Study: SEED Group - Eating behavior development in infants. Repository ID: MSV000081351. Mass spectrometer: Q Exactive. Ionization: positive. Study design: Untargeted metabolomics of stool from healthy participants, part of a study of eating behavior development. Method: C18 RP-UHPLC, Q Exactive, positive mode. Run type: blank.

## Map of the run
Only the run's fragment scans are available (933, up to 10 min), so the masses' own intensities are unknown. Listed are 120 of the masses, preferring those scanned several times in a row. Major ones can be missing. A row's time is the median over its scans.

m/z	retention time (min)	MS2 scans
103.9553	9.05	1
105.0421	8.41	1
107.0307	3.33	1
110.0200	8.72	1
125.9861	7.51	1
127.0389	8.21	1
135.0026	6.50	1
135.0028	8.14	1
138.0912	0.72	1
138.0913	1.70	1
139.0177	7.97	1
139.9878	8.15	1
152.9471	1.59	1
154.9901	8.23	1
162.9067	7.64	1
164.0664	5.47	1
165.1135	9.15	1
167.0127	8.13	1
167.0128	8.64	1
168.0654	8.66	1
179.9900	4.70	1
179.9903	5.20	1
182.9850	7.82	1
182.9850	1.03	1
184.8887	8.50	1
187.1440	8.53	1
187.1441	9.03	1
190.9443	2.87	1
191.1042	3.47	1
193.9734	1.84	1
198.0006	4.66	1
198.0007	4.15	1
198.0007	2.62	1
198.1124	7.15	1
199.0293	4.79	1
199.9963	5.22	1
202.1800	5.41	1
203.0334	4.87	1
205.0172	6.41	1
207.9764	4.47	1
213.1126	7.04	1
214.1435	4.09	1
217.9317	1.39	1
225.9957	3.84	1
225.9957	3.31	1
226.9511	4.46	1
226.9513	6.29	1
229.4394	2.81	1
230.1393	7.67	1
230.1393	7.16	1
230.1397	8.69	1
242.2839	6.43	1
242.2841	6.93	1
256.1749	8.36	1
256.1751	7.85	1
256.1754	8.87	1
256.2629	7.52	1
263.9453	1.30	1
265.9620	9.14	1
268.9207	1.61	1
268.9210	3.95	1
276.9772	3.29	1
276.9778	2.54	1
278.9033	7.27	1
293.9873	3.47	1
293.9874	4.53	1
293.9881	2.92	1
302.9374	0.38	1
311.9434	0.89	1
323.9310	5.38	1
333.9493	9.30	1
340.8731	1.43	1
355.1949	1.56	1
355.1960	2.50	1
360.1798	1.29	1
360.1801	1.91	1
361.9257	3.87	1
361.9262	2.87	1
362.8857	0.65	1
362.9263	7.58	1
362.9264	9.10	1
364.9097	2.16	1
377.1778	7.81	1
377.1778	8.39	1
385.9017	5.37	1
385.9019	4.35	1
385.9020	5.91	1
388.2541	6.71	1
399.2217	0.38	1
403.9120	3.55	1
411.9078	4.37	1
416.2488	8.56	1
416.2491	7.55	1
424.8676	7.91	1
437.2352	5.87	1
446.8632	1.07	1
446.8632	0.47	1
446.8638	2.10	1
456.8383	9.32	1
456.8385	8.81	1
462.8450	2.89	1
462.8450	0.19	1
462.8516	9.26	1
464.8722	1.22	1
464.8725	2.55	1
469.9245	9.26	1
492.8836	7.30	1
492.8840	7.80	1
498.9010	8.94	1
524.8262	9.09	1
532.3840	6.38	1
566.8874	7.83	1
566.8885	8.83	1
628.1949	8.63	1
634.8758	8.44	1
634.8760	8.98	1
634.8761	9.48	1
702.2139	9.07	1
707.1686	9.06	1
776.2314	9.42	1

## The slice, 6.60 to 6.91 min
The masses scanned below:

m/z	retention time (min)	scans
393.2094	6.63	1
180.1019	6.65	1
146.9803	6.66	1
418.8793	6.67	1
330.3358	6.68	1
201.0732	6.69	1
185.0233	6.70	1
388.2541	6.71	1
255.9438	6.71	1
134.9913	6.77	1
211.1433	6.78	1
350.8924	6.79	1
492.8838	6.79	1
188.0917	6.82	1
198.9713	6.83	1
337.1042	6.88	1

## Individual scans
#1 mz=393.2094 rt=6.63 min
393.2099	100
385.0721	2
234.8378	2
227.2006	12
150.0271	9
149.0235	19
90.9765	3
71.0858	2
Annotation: Likely Octaethylene glycol, OCCOCCOCCOCCOCCOCCOCCOCCO (C16H34O9, [M+Na]+). (p = 0.83). Likely class: Organooxygen compounds. This ion alone may not settle the call.
Assigned peaks:
- 71.0858 C5H11+
- 149.0235 C8H5O3+
- 227.2006 C14H27O2+
- 393.2099 C16H34NaO9+ precursor

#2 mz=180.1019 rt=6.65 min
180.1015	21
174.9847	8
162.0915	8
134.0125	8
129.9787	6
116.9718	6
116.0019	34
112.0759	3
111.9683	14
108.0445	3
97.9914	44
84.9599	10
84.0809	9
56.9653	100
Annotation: Best ion formula, uncertain: C10H14NO2+. Much of the strong signal is not assigned to this ion.

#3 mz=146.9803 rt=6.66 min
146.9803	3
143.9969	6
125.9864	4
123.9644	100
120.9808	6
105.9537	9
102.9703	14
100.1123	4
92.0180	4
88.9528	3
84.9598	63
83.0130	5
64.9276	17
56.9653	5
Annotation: Likely inorganic or metal-containing ion. (p = 0.80)

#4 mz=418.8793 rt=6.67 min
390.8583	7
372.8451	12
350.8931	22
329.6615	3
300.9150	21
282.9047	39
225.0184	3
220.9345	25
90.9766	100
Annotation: Likely inorganic or metal-containing ion. (p = 0.80)

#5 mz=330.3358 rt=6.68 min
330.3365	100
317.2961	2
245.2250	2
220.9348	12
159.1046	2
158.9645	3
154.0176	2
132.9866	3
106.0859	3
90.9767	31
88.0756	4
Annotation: Composition C20H44NO2+; not identified further. A better scan would help confirm this.

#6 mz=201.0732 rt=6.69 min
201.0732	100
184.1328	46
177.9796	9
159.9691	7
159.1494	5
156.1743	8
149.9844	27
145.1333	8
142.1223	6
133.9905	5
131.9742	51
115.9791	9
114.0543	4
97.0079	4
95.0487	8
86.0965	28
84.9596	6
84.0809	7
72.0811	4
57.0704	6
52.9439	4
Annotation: By mass alone: 57.0704 C4H9+. No formula scored well. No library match.

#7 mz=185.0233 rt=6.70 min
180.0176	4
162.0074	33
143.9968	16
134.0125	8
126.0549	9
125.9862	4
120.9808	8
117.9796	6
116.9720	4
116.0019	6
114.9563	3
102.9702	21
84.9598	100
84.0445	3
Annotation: Probably not a sample metabolite as such: calcium adduct ion, CaC5H9N2O3+. (p = 0.93)

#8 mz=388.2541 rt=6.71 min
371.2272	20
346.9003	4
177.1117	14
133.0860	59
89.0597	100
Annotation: Appears at about the same time as scan 1, and the two masses fit one molecule, C16H34O9, as [M+Na]+ there and [M+NH4]+ here. Likely Octaethylene glycol, OCCOCCOCCOCCOCCOCCOCCOCCO (C16H34O9, [M+NH4]+). (p = 0.90).
Ranked candidates for C16H34O9 [M+NH4]+:
- 0.90 Octaethylene glycol, OCCOCCOCCOCCOCCOCCOCCOCCO
- 0.10 other
Assigned peaks:
- 89.0597 C4H9O2+ from *CCOCCO
- 133.0860 C6H13O3+ from *CCOCCOCCO
- 177.1117 C8H17O4+ from *CCOCCOCCOCCO
- 371.2272 C16H35O9+ (NH3 lost)

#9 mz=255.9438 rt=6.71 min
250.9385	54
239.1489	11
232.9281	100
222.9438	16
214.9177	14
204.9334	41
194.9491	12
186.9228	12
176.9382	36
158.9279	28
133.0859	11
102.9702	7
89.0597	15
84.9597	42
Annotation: Likely inorganic or metal-containing ion. (p = 0.80)

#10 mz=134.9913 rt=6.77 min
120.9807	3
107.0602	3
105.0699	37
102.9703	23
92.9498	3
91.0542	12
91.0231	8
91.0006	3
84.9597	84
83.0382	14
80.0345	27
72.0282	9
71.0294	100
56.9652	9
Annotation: Likely inorganic or metal-containing ion. A better scan would help confirm this. (p = 0.78)

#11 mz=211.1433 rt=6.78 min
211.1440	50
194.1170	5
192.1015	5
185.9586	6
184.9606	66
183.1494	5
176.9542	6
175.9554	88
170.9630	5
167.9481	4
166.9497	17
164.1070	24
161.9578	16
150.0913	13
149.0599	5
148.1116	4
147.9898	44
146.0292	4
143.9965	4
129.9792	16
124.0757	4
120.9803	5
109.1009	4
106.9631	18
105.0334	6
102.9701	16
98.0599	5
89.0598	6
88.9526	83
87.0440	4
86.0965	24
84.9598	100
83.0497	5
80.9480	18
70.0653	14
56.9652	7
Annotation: Best ion formula, uncertain: C11H19N2O2+. A better scan would help confirm this. Much of the strong signal is not assigned to this ion.

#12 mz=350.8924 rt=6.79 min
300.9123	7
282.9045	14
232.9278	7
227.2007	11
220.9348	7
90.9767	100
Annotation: Likely inorganic or metal-containing ion. (p = 0.80)

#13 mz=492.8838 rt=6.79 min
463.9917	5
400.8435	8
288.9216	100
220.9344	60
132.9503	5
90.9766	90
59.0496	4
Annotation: Likely inorganic or metal-containing ion. (p = 0.80)

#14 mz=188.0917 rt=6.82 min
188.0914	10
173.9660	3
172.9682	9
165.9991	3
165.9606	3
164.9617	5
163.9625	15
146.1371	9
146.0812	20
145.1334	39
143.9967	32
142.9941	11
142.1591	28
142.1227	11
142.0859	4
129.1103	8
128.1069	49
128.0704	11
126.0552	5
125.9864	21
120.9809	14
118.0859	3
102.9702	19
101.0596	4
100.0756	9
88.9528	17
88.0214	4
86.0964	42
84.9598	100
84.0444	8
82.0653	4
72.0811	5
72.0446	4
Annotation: Best ion formula, uncertain: C8H14NO4+. Much of the strong signal is not assigned to this ion.

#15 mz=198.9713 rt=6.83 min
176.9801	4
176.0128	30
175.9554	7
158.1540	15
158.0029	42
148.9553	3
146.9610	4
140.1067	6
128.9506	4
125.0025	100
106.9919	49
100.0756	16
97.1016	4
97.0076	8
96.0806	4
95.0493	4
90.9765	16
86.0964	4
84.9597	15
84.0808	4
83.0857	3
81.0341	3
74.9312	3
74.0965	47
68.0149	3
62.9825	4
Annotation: No formula scored well. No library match.

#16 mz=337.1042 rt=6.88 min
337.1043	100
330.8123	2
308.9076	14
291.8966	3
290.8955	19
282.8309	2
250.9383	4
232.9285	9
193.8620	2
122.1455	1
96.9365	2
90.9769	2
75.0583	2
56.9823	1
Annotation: Composition C18H18NaO5+; not identified further. This ion alone may not settle the call.

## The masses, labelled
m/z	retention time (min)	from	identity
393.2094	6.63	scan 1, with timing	probably [M+Na]+ of the molecule that gives 388.2541 (likely Octaethylene glycol), usually a lab contaminant
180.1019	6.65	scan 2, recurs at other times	tentatively C10H14NO2+ (the spectrum may be mixed) (perhaps background, or a peak's tail)
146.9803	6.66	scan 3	probably an inorganic or metal-containing ion
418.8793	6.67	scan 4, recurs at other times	probably an inorganic or metal-containing ion (perhaps background, or a peak's tail)
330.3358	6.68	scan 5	probably C20H44NO2+
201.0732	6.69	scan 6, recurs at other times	unlabelled (perhaps background, or a peak's tail)
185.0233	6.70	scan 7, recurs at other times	probably a calcium adduct ion (perhaps background, or a peak's tail)
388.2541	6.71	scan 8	likely Octaethylene glycol, C16H34O9 [M+NH4]+, usually a lab contaminant
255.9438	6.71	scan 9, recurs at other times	probably an inorganic or metal-containing ion (perhaps background, or a peak's tail)
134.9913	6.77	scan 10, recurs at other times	probably an inorganic or metal-containing ion (perhaps background, or a peak's tail)
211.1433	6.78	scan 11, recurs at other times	tentatively C11H19N2O2+ (the spectrum may be mixed) (perhaps background, or a peak's tail)
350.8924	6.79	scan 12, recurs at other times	probably an inorganic or metal-containing ion (perhaps background, or a peak's tail)
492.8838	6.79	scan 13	probably an inorganic or metal-containing ion
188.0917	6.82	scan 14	tentatively C8H14NO4+ (the spectrum may be mixed)
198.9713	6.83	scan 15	unlabelled
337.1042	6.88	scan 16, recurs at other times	probably C18H18NaO5+ (perhaps background, or a peak's tail)

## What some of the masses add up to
- At 6.71 min, 2 masses probably come from one molecule, likely Octaethylene glycol (C16H34O9), usually a lab contaminant: 388.2541 [M+NH4]+ and 393.2094 [M+Na]+.